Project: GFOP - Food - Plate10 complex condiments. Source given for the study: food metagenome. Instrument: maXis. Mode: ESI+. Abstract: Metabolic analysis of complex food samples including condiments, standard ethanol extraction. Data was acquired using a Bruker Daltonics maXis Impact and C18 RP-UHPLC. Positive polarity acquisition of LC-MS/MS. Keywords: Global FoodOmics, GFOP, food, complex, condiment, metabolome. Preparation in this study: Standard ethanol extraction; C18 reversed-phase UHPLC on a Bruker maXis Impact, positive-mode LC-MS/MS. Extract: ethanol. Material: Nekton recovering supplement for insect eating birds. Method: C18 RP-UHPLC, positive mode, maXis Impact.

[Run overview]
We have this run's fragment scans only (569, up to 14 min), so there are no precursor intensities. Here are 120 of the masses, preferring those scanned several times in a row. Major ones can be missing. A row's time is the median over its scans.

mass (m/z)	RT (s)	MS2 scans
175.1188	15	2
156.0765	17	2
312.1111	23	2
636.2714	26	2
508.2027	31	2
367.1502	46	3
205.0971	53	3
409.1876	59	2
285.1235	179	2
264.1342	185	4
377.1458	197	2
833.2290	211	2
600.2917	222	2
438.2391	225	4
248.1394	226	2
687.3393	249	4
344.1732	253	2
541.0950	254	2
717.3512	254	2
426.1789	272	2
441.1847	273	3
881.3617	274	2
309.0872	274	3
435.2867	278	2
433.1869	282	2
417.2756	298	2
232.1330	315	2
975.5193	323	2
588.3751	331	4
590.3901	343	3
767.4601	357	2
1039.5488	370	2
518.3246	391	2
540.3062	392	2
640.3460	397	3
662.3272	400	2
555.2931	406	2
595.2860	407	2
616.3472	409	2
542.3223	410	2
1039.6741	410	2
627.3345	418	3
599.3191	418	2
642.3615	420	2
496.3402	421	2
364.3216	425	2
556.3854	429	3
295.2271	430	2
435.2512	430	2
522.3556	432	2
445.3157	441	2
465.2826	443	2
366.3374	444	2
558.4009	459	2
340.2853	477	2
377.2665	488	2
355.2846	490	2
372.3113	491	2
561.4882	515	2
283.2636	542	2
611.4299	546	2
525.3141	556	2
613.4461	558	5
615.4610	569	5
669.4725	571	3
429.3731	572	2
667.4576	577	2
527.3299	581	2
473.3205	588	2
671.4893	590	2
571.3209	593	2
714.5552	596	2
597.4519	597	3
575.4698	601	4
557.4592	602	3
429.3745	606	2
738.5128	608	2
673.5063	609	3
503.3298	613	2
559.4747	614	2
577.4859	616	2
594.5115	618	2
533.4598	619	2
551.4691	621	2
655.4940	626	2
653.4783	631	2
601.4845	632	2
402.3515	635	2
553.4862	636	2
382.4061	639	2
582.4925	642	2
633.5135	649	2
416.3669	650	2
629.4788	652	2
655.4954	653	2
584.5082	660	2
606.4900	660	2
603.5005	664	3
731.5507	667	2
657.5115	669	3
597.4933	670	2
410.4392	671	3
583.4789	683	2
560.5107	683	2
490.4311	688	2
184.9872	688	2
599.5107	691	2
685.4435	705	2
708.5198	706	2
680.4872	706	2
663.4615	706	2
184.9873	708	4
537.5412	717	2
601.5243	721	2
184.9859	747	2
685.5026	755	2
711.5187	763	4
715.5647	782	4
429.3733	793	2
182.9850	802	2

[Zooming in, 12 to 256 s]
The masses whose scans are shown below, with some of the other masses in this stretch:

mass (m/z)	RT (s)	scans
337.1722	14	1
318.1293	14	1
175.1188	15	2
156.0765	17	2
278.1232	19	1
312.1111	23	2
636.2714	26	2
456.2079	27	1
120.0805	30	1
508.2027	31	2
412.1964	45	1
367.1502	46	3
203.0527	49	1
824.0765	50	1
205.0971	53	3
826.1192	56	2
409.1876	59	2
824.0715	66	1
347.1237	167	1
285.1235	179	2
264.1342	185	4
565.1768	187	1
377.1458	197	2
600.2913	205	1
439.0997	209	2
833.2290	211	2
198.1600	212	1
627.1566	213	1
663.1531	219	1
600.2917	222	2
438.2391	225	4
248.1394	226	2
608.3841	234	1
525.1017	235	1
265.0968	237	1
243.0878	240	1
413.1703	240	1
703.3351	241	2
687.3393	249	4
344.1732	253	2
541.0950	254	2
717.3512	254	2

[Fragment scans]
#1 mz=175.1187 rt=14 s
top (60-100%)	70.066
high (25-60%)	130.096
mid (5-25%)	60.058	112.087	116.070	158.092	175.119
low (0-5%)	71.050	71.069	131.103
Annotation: [M+H]+, C6H14N4O2, NC(CCCNC(=N)N)C(=O)O, Arginine [level 2].
Assigned peaks:
  175.119 = C6H15N4O2+ (precursor)
  158.092 = C6H12N3O2+ (loss of NH3)
  130.096 = C5H12N3O+ (loss of CH3NO)
  116.070 = C5H10NO2+ (*CCCC(N)C(=O)O)
  112.087 = C5H10N3+ (loss of CH5NO2)
  70.066 = C4H8N+ (loss of C2H7N3O2)

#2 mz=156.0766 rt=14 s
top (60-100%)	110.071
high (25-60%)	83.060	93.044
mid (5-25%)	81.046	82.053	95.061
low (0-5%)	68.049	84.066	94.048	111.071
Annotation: histidine, C6H9N3O2, [M+H]+, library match (level 2). SMILES NC(Cc1cnc[nH]1)C(=O)O.
Assigned peaks:
  110.071 = C5H8N3+ histidine immonium
  95.061 = C5H7N2+ (loss of CH3NO2)
  93.044 = C5H5N2+ (loss of CH5NO2)
  83.060 = C4H7N2+ (*Cc1cnc[nH]1)
  81.046 = C4H5N2+ (*Cc1cnc[nH]1)
  68.049 = C4H6N+ (loss of C2H4N2O2)

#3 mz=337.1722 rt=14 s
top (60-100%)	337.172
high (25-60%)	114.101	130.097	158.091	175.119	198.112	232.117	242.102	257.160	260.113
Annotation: Likely formula C12H24N4O7 ([M+H]+, ion C12H25N4O7+). (p = 0.95).
Chance of each structure for C12H24N4O7 [M+H]+:
  N2-Fructopyranosylarginine, N=C(N)NCCCC(NCC1(O)OCC(O)C(O)C1O)C(=O)O (0.17)
  NC(N)=NCCCC(NC(C=O)C(O)C(O)C(O)CO)C(=O)O (in silico) (0.08)
  NC(N)=NCCCC(NC1C(O)OC(CO)C(O)C1O)C(=O)O (0.07)
  NC(N)=NCCCC(NCC(=O)C(O)C(O)C(O)CO)C(=O)O (0.06)
  other (0.62)
Assigned peaks:
  337.172 = C12H25N4O7+ (precursor)
  260.113 = C11H18NO6+ (loss of CH7N3O)
  257.160 = C11H21N4O3+ (loss of CH4O4)
  242.102 = C11H16NO5+
  232.117 = C10H18NO5+ (loss of C2H7N3O2)
  198.112 = C10H16NO3+ (loss of C2H9N3O4)
  175.119 = C6H15N4O2+ (loss of C6H10O5)
  130.097 = C5H12N3O+

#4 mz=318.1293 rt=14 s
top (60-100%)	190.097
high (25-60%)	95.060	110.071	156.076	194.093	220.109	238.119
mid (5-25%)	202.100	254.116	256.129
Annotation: Likely formula C12H19N3O7 ([M+H]+, ion C12H20N3O7+). (p = 0.95).
Chance of each structure for C12H19N3O7 [M+H]+:
  <small>D</small>-Fructose-<small>L</small>-histidine, O=C(O)C(Cc1cnc[nH]1)NCC(=O)C(O)C(O)C(O)CO (0.20)
  N-(1-Deoxy-1-fructosyl)histidine, O=C(O)C(Cc1c[nH]cn1)NCC1(O)OC(CO)C(O)C1O (0.12)
  O=C(O)C(Cc1cnc[nH]1)NCC1(O)OCC(O)C(O)C1O (0.05)
  other (0.63)
Assigned peaks:
  256.129 = C11H18N3O4+ (loss of CH2O3)
  238.119 = C11H16N3O3+ (loss of CH4O4)
  220.109 = C11H14N3O2+
  194.093 = C9H12N3O2+ (loss of C3H8O5)
  190.097 = C10H12N3O+
  156.076 = C6H10N3O2+ (loss of C6H10O5)
  110.071 = C5H8N3+
  95.060 = C5H7N2+

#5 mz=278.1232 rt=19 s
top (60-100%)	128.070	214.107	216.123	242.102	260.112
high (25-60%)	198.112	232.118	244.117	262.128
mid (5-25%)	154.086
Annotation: Likely formula C11H19NO7 ([M+H]+, ion C11H20NO7+). (p = 0.97).
Chance of each structure for C11H19NO7 [M+H]+:
  O=C(CN1CCCC1C(=O)O)C(O)C(O)C(O)CO (0.25)
  O=C(O)C1CCCN1CC1(O)OCC(O)C(O)C1O (0.12)
  N-(1-Deoxy-1-fructosyl)proline, O=C(O)C1CCCN1CC1(O)OC(CO)C(O)C1O (0.07)
  O=C(O)C1CCCN1C1C(O)OC(CO)C(O)C1O (0.05)
  other (0.51)
Assigned peaks:
  260.112 = C11H18NO6+ (loss of H2O)
  242.102 = C11H16NO5+ (loss of 2 H2O)
  232.118 = C10H18NO5+ (loss of CH2O2)
  216.123 = C10H18NO4+ (loss of CH2O3)
  214.107 = C10H16NO4+ (loss of CH2O2 + H2O)
  198.112 = C10H16NO3+ (loss of CH4O4)
  154.086 = C8H12NO2+ (loss of C3H8O5)
  128.070 = C6H10NO2+ (loss of C5H10O5)

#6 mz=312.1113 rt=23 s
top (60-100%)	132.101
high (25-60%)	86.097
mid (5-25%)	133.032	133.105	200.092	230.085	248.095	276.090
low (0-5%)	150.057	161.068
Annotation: Ranked ion formulas (unconfirmed): C11H22NO7S+, score 0.89. Top candidate: [M+H]+ of C11H21NO7S. Under C11H22NO7S+: fragment formulas: 276.090 C11H18NO5S+, 248.095 C10H18NO4S+, 230.085 C10H16NO3S+, 200.092 C9H14NO4+, 150.057 C5H12NO2S+, 133.032 C5H9O2S+, 132.101 C6H14NO2+, 86.097 C5H12N+. Neutral losses: 2 H2O to 276.090.

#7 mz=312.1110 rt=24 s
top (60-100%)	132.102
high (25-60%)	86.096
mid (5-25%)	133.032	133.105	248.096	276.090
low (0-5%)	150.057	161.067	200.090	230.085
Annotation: Ranked ion formulas (unconfirmed): C11H22NO7S+, score 0.47. Low-mass fragments fit 86.096 C5H12N+. Commonly read as 86.096 (leucine or isoleucine immonium), though other structures fit.

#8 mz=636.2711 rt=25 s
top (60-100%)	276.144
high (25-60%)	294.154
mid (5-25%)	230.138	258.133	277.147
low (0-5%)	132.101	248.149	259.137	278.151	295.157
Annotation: Ranked ion formulas (unconfirmed): C24H46NO18+, score 0.83. Under C24H46NO18+: peaks explained: 294.154 C12H24NO7+, 276.144 C12H22NO6+, 258.133 C12H20NO5+, 248.149 C11H22NO5+, 230.138 C11H20NO4+.

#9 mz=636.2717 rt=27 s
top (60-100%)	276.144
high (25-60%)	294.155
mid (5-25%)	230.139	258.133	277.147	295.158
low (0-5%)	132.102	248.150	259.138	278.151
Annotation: Ranked ion formulas (unconfirmed): C24H46NO18+, score 0.69; C28H48NO11P2+, score 0.26. Under C24H46NO18+: assigned ions: 294.155 C12H24NO7+, 276.144 C12H22NO6+, 258.133 C12H20NO5+, 248.150 C11H22NO5+, 230.139 C11H20NO4+.

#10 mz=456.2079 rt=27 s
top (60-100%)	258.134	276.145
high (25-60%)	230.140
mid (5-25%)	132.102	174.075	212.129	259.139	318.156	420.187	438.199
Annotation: Likely formula C18H33NO12 ([M+H]+, ion C18H34NO12+). (p = 0.94).
Assigned peaks:
  438.199 = C18H32NO11+ (loss of H2O)
  420.187 = C18H30NO10+ (loss of 2 H2O)
  318.156 = C14H24NO7+ (loss of C4H10O5)
  276.145 = C12H22NO6+ (loss of C6H12O6)
  258.134 = C12H20NO5+ (loss of C6H14O7)
  230.140 = C11H20NO4+
  212.129 = C11H18NO3+
  132.102 = C6H14NO2+

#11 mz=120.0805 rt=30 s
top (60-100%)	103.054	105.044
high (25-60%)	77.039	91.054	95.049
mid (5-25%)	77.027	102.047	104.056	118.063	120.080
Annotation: The ion is C8H10N+. (p = 1.00).
Assigned peaks:
  120.080 = C8H10N+ (precursor)
  103.054 = C8H7+ (loss of NH3)
  91.054 = C7H7+ (loss of CH3N)
  77.039 = C6H5+ (loss of C2H5N)

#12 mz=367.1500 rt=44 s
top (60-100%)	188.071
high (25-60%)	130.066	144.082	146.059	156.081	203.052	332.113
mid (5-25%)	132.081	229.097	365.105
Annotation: Tentatively 1-beta-D-Glucopyranosyl-L-tryptophan, NC(Cc1cn(C2OC(CO)C(O)C(O)C2O)c2ccccc12)C(=O)O (C17H22N2O7, [M+H]+). (p = 0.70).
Chance of each structure for C17H22N2O7 [M+H]+:
  1-beta-D-Glucopyranosyl-L-tryptophan, NC(Cc1cn(C2OC(CO)C(O)C(O)C2O)c2ccccc12)C(=O)O (0.70)
  Tryptophan 2-C-mannoside, NC(Cc1c(C2OC(CO)C(O)C(O)C2O)[nH]c2ccccc12)C(=O)O (0.09)
  other (0.21)
Assigned peaks:
  332.113 = C17H18NO6+ (loss of H2O + NH3)
  229.097 = C13H13N2O2+ (loss of C4H10O5)
  188.071 = C11H10NO2+ (loss of C6H13NO5)
  156.081 = C11H10N+
  146.059 = C9H8NO+
  132.081 = C9H10N+
  130.066 = C9H8N+

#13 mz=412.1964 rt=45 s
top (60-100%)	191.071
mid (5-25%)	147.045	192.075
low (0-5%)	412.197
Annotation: Ion formula probably C20H30NO8+. (p = 0.76).
Assigned peaks:
  412.197 = C20H30NO8+ (precursor)
  191.071 = C11H11O3+
  147.045 = C9H7O2+

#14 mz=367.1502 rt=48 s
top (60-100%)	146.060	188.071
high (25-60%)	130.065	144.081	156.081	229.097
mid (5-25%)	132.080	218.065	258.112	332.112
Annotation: [M+H]+, C17H22N2O7, NC(Cc1cn(C2OC(CO)C(O)C(O)C2O)c2ccccc12)C(=O)O, 1-beta-D-Glucopyranosyl-L-tryptophan [level 2].
Assigned peaks:
  332.112 = C17H18NO6+ (loss of H2O + NH3)
  258.112 = C15H16NO3+ (loss of C2H7NO4)
  229.097 = C13H13N2O2+ (loss of C4H10O5)
  218.065 = C8H12NO6+ (loss of C9H11NO)
  188.071 = C11H10NO2+ (loss of C6H13NO5)
  156.081 = C11H10N+
  146.060 = C9H8NO+
  144.081 = C10H10N+
  132.080 = C9H10N+
  130.065 = C9H8N+ indolylmethyl (quinolinium)

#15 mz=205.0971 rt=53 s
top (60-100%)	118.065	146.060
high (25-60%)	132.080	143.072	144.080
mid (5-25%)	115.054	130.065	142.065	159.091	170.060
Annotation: Putatively Tryptophan (C11H12N2O2, [M+H]+): NC(Cc1c[nH]c2ccccc12)C(=O)O.
Assigned peaks:
  170.060 = C11H8NO+ (loss of H2O + NH3)
  159.091 = C10H11N2+ tryptophan immonium
  146.060 = C9H8NO+ (loss of C2H5NO)
  143.072 = C10H9N+•
  142.065 = C10H8N+ (loss of CH5NO2)
  132.080 = C9H10N+ (*Cc1c[nH]c2ccccc12)
  130.065 = C9H8N+ indolylmethyl (quinolinium)
  118.065 = C8H8N+ (*c1c[nH]c2ccccc12)
  115.054 = C9H7+ (loss of C2H6N2O2)

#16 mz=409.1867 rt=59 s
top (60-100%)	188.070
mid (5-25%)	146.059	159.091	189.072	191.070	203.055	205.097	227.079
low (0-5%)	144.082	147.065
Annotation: The ion is C22H25N4O4+. (p = 0.99). Likely class: Indoles and derivatives.
Assigned peaks:
  227.079 = C8H11N4O4+ (loss of C14H14)
  205.097 = C11H13N2O2+
  191.070 = C11H11O3+
  188.070 = C11H10NO2+
  159.091 = C10H11N2+
  146.059 = C9H8NO+

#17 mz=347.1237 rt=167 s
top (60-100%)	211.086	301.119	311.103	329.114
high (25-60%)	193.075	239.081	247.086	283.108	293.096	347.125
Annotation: Likely formula C17H18N2O6 ([M+H]+, ion C17H19N2O6+). (p = 0.99).
Chance of each structure for C17H18N2O6 [M+H]+:
  O=C(O)c1cc2c([nH]c3ccccc32)c(C(O)CC(O)C(O)CO)n1 (in silico) (0.14)
  other (0.86)
Assigned peaks:
  347.125 = C17H19N2O6+ (precursor)
  329.114 = C17H17N2O5+ (loss of H2O)
  311.103 = C17H15N2O4+ (loss of 2 H2O)
  301.119 = C16H17N2O4+ (loss of CH2O2)
  283.108 = C16H15N2O3+ (loss of CH2O2 + H2O)
  247.086 = C16H11N2O+
  239.081 = C14H11N2O2+ (loss of C3H8O4)
  211.086 = C13H11N2O+ (loss of C4H8O5)
  193.075 = C13H9N2+ (loss of C4H10O6)

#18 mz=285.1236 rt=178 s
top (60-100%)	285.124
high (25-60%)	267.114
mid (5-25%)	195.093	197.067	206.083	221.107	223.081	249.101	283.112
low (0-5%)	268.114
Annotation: Likely formula C16H16N2O3 ([M+H]+, ion C16H17N2O3+). (p = 0.84).
Chance of each structure for C16H16N2O3 [M+H]+:
  5-(9H-pyrido[3,4-b]indol-1-yl)pent-4-ene-1,2,3-triol, OCC(O)C(O)C=Cc1nccc2c1[nH]c1ccccc12 (0.31)
  4-benzo[g]quinoxalin-3-ylbutane-1,2,3-triol, OCC(O)C(O)Cc1cnc2cc3ccccc3cc2n1 (0.11)
  Fusarindole E, O=C(c1nccc2c1[nH]c1ccccc12)C(O)CCCO (0.06)
  other (0.52)
Assigned peaks:
  285.124 = C16H17N2O3+ (precursor)
  267.114 = C16H15N2O2+ (loss of H2O)
  249.101 = C16H13N2O+ (loss of 2 H2O)
  221.107 = C15H13N2+ (loss of CH2O2 + H2O)
  206.083 = C14H10N2+•
  195.093 = C13H11N2+ (loss of C3H6O3)

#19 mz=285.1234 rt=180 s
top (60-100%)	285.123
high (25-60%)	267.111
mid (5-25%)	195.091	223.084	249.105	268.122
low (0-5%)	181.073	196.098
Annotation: Ion formula probably C16H17N2O3+.

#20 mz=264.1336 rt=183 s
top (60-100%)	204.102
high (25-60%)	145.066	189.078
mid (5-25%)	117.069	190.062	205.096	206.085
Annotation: Ranked ion formulas (unconfirmed): C13H18N3O3+, score 0.32. Low-mass fragments fit 117.069 C9H9+.

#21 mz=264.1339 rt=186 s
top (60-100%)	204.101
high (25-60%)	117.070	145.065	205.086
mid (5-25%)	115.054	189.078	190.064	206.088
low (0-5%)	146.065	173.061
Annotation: Ranked ion formulas (unconfirmed): C13H18N3O3+, score 0.68. Under C13H18N3O3+: fragment formulas: 205.086 C12H13O3+, 204.101 C12H14NO2+, 145.065 C10H9O+, 117.070 C9H9+, 115.054 C9H7+.

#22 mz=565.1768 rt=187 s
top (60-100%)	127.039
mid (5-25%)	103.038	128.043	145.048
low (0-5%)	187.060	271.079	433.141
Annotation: Likely formula C23H32O16 ([M+H]+, ion C23H33O16+). (p = 0.97).
Chance of each structure for C23H32O16 [M+H]+:
  Cc1occc(=O)c1OC1OC(COC(=O)CC(C)(O)CC(=O)O)C(O)C(O)C1OC1OCC(O)(CO)C1O (0.44)
  other (0.56)
Assigned peaks:
  127.039 = C6H7O3+
  103.038 = C4H7O3+

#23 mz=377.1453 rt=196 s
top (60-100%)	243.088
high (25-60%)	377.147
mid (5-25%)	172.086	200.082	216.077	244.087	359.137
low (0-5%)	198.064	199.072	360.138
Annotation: Neutral formula C17H20N4O6 ([M+H]+); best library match Riboflavin, SMILES Cc1cc2nc3c(=O)[nH]c(=O)nc-3n(CC(O)C(O)C(O)CO)c2cc1C.
Assigned peaks:
  377.147 = C17H21N4O6+ (precursor)
  359.137 = C17H19N4O5+ (loss of H2O)
  200.082 = C11H10N3O+ (loss of C6H11NO5)
  172.086 = C10H10N3+

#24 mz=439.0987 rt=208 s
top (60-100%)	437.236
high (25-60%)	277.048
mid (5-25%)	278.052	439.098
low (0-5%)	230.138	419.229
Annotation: The ion is C21H20NaO9+. Some main peaks are unassigned, so the spectrum may be mixed.

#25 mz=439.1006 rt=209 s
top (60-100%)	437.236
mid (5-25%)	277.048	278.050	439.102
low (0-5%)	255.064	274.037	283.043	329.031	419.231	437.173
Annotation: The ion is C21H20NaO9+. Some main peaks are unassigned, so the spectrum may be mixed.

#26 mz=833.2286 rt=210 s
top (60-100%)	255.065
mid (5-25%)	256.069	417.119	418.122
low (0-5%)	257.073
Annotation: The ion is C42H41O18+. (p = 0.96).
Assigned peaks:
  417.119 = C21H21O9+
  255.065 = C15H11O4+

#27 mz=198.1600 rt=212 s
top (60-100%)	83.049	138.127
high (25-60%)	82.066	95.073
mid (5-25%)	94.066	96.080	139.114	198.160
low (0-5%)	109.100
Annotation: Ion formula probably C10H20N3O+. (p = 0.50).
Assigned peaks:
  198.160 = C10H20N3O+ (precursor)
  138.127 = C9H16N+ (loss of CH4N2O)
  96.080 = C6H10N+ (loss of C4H10N2O)
  94.066 = C6H8N+ (loss of C4H12N2O)
  83.049 = C5H7O+ (loss of C5H13N3)
  82.066 = C5H8N+ (loss of C5H12N2O)

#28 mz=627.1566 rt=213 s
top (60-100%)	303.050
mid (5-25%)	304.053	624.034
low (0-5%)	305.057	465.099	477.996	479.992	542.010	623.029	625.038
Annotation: The ion is C27H31O17+. (p = 0.99). Likely class: Flavonoids.
Chance of each structure:
  Delphinidin 3,5-diglucoside, OCC1OC(Oc2cc3c(OC4OC(CO)C(O)C(O)C4O)cc(O)cc3[o+]c2-c2cc(O)c(O)c(O)c2)C(O)C(O)C1O as [M]+ (0.18)
  q-Gal-glu, O=c1c(OC2OC(CO)C(O)C(O)C2O)c(-c2ccc(O)c(O)c2)oc2cc(OC3OC(CO)C(O)C(O)C3O)cc(O)c12 as [M+H]+ (0.08)
  other (0.74)
Assigned peaks:
  303.050 = C15H11O7+

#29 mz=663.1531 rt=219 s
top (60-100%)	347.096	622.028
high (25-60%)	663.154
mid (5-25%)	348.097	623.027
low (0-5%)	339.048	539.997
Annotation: The ion is C28H32NaO17+.

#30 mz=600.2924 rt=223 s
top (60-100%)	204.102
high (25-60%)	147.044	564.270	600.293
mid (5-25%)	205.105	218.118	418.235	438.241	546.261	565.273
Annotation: Likely formula C31H41N3O9 ([M+H]+, ion C31H42N3O9+). (p = 0.91).
Assigned peaks:
  600.293 = C31H42N3O9+ (precursor)
  564.270 = C31H38N3O7+ (loss of 2 H2O)
  546.261 = C31H36N3O6+ (loss of 3 H2O)
  418.235 = C22H32N3O5+ (loss of C9H10O4)
  218.118 = C13H16NO2+
  204.102 = C12H14NO2+
  147.044 = C9H7O2+

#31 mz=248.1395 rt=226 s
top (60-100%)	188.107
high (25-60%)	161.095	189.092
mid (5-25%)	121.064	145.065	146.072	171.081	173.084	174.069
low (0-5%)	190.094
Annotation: Ion formula probably C13H18N3O2+. Another ion of the same compound would help confirm this. (p = 0.90).
Assigned peaks:
  189.092 = C12H13O2+ (loss of CH5N3)
  188.107 = C12H14NO+ (loss of CH4N2O)
  173.084 = C11H11NO+•
  171.081 = C12H11O+ (loss of CH7N3O)
  161.095 = C11H13O+ (loss of C2H5N3O)
  145.065 = C10H9O+ (loss of C3H9N3O)
  121.064 = C8H9O+ (loss of C5H9N3O)

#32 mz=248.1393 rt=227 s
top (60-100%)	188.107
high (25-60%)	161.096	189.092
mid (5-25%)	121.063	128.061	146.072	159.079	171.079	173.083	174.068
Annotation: Ion formula probably C13H18N3O2+. Another ion of the same compound would help confirm this. (p = 0.78).
Assigned peaks:
  189.092 = C12H13O2+ (loss of CH5N3)
  188.107 = C12H14NO+ (loss of CH4N2O)
  174.068 = C11H10O2+•
  173.083 = C11H11NO+•
  171.079 = C10H9N3+•
  161.096 = C11H13O+ (loss of C2H5N3O)
  146.072 = C8H8N3+ (loss of C5H10O2)
  121.063 = C6H7N3+•

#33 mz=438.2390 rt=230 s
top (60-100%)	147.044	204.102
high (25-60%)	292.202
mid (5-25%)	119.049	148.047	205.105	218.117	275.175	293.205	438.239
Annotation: C25H31N3O4, seen as [M+H]+. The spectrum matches Dicoumaroyl Spermidine, O=C(C=Cc1ccc(O)cc1)NCCCCNCCCNC(=O)C=Cc1ccc(O)cc1 (MSI level 2).
Assigned peaks:
  438.239 = C25H32N3O4+ (precursor)
  292.202 = C16H26N3O2+ (loss of C9H6O2)
  275.175 = C16H23N2O2+ (loss of C9H9NO2)
  204.102 = C12H14NO2+ (*CCCNC(=O)C=Cc1ccc(O)cc1)
  147.044 = C9H7O2+ coumaroyl acylium
  119.049 = C8H7O+ (*C=Cc1ccc(O)cc1)

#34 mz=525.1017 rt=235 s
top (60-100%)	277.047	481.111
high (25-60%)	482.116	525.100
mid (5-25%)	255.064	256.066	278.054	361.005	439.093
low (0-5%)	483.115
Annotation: [M+Na]+ of C24H22O12; probably Malonyldaidzin, O=C(O)CC(=O)OCC1OC(Oc2ccc3c(=O)c(-c4ccc(O)cc4)coc3c2)C(O)C(O)C1O or a near isomer. (p = 0.83).
Chance of each structure for C24H22O12 [M+Na]+:
  Malonyldaidzin, O=C(O)CC(=O)OCC1OC(Oc2ccc3c(=O)c(-c4ccc(O)cc4)coc3c2)C(O)C(O)C1O (0.43)
  O=C(O)CC(=O)OCC1OC(Oc2cc(O)c3c(=O)c(-c4ccccc4)coc3c2)C(O)C(O)C1O (0.07)
  other (0.50)
Assigned peaks:
  525.100 = C24H22NaO12+ (precursor)
  481.111 = C23H22NaO10+ (loss of CO2)
  278.054 = C15H11NaO4+•
  277.047 = C15H10NaO4+

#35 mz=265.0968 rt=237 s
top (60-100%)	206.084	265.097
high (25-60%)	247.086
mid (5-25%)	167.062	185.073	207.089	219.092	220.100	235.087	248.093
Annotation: Likely Perlolyrine, OCc1ccc(-c2nccc3c2[nH]c2ccccc23)o1 (C16H12N2O2, [M+H]+). (p = 0.74).
Chance of each structure for C16H12N2O2 [M+H]+:
  Perlolyrine, OCc1ccc(-c2nccc3c2[nH]c2ccccc23)o1 (0.74)
  other (0.26)
Assigned peaks:
  265.097 = C16H13N2O2+ (precursor)
  248.093 = C16H12N2O+•
  247.086 = C16H11N2O+ (loss of H2O)
  235.087 = C15H11N2O+ (loss of CH2O)
  219.092 = C15H11N2+ (loss of CH2O2)
  206.084 = C14H10N2+•

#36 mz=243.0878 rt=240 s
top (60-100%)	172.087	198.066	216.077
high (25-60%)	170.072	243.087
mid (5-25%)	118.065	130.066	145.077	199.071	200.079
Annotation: [M+H]+, C12H10N4O2, Cc1cc2nc3[nH]c(=O)[nH]c(=O)c3nc2cc1C, lumichrome [level 2].
Assigned peaks:
  243.087 = C12H11N4O2+ (precursor)
  216.077 = C11H10N3O2+ (loss of HCN)
  198.066 = C11H8N3O+ (loss of CH3NO)
  172.087 = C10H10N3+ (loss of C2HNO2)
  170.072 = C10H8N3+ (loss of C2H3NO2)
  145.077 = C9H9N2+ (loss of C3H2N2O2)
  130.066 = C9H8N+ (loss of C3H3N3O2)
  118.065 = C8H8N+ (loss of C4H3N3O2)

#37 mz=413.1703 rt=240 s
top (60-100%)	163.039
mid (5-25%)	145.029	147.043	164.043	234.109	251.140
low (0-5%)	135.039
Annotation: Tentatively Dicaffeoylputrescine, O=C(C=Cc1ccc(O)c(O)c1)NCCCCNC(=O)C=Cc1ccc(O)c(O)c1 (C22H24N2O6, [M+H]+). (p = 0.63).
Chance of each structure for C22H24N2O6 [M+H]+:
  Dicaffeoylputrescine, O=C(C=Cc1ccc(O)c(O)c1)NCCCCNC(=O)C=Cc1ccc(O)c(O)c1 (0.63)
  other (0.37)
Assigned peaks:
  163.039 = C9H7O3+
  147.043 = C9H7O2+

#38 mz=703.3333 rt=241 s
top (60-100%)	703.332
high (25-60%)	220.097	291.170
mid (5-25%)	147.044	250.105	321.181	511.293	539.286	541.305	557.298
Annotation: Ranked ion formulas (unconfirmed): C38H47N4O9+, score 0.14.

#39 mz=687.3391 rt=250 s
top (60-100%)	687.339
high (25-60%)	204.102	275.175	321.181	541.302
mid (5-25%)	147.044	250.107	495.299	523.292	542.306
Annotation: Likely formula C38H46N4O8 ([M+H]+, ion C38H47N4O8+). (p = 0.90).
Assigned peaks:
  687.339 = C38H47N4O8+ (precursor)
  541.302 = C29H41N4O6+ (loss of C9H6O2)
  523.292 = C29H39N4O5+ (loss of C9H8O3)
  321.181 = C17H25N2O4+
  275.175 = C16H23N2O2+
  250.107 = C13H16NO4+
  204.102 = C12H14NO2+
  147.044 = C9H7O2+

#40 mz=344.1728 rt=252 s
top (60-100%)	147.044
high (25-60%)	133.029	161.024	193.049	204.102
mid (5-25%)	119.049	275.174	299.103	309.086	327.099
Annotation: Ranked ion formulas (unconfirmed): C15H27N3O4P+, score 0.11.

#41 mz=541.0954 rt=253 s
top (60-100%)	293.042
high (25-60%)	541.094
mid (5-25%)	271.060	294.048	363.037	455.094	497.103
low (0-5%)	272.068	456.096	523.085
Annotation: [M+Na]+ of C24H22O13; probably Malonylgenistin, O=C(O)CC(=O)OCC1OC(Oc2cc(O)c3c(=O)c(-c4ccc(O)cc4)coc3c2)C(O)C(O)C1O or a near isomer. (p = 0.75).
Chance of each structure for C24H22O13 [M+Na]+:
  Malonylgenistin, O=C(O)CC(=O)OCC1OC(Oc2cc(O)c3c(=O)c(-c4ccc(O)cc4)coc3c2)C(O)C(O)C1O (0.23)
  O=C(O)CC(=O)OCC1OC(Oc2cc(O)c3c(=O)cc(-c4ccc(O)cc4)oc3c2)C(O)C(O)C1O (0.16)
  other (0.61)
Assigned peaks:
  541.094 = C24H22NaO13+ (precursor)
  497.103 = C23H22NaO11+ (loss of CO2)
  455.094 = C21H20NaO10+ (loss of C3H2O3)
  293.042 = C15H10NaO5+
  271.060 = C15H11O5+

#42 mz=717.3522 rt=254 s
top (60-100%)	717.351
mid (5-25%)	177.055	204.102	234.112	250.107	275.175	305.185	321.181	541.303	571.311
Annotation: Likely formula C39H48N4O9 ([M+H]+, ion C39H49N4O9+). (p = 0.86).
Assigned peaks:
  717.351 = C39H49N4O9+ (precursor)
  571.311 = C30H43N4O7+ (loss of C9H6O2)
  321.181 = C17H25N2O4+
  305.185 = C17H25N2O3+
  275.175 = C16H23N2O2+
  250.107 = C13H16NO4+
  234.112 = C13H16NO3+
  204.102 = C12H14NO2+
  177.055 = C10H9O3+

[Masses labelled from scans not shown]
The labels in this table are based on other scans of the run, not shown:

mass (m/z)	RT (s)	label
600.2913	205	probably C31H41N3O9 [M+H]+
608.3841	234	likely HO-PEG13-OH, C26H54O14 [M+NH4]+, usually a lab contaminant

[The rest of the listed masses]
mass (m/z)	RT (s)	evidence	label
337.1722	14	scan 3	probably C12H24N4O7 [M+H]+
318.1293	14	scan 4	probably C12H19N3O7 [M+H]+
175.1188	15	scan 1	putatively Arginine, C6H14N4O2 [M+H]+
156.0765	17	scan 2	putatively histidine, C6H9N3O2 [M+H]+
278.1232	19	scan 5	probably C11H19NO7 [M+H]+
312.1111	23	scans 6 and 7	unassigned
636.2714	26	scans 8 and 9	unassigned
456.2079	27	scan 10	probably C18H33NO12 [M+H]+
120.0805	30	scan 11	C8H10N+
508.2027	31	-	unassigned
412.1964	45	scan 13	tentatively C20H30NO8+
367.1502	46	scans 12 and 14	putatively 1-beta-D-Glucopyranosyl-L-tryptophan, C17H22N2O7 [M+H]+
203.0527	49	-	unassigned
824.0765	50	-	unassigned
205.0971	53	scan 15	putatively Tryptophan, C11H12N2O2 [M+H]+
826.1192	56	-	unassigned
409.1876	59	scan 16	C22H25N4O4+
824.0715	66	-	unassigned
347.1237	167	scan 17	probably C17H18N2O6 [M+H]+
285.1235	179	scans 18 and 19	probably C16H16N2O3 [M+H]+
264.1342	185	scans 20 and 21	unassigned
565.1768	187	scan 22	probably C23H32O16 [M+H]+
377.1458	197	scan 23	putatively Riboflavin, C17H20N4O6 [M+H]+
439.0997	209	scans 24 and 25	probably C21H20NaO9+ (the spectrum may be mixed)
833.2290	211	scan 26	C42H41O18+
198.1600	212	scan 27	tentatively C10H20N3O+
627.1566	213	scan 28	C27H31O17+
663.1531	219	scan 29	probably C28H32NaO17+
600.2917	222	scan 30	probably C31H41N3O9 [M+H]+
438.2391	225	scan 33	putatively Dicoumaroyl Spermidine, C25H31N3O4 [M+H]+
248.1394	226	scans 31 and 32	tentatively C13H18N3O2+
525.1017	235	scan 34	likely Malonyldaidzin or an isomer, C24H22O12 [M+Na]+
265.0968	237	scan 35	likely Perlolyrine, C16H12N2O2 [M+H]+
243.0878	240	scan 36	putatively lumichrome, C12H10N4O2 [M+H]+
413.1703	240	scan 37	tentatively Dicaffeoylputrescine, C22H24N2O6 [M+H]+
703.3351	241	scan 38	unassigned
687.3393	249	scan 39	probably C38H46N4O8 [M+H]+
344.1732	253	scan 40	unassigned
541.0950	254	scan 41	likely Malonylgenistin or an isomer, C24H22O13 [M+Na]+
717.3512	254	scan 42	probably C39H48N4O9 [M+H]+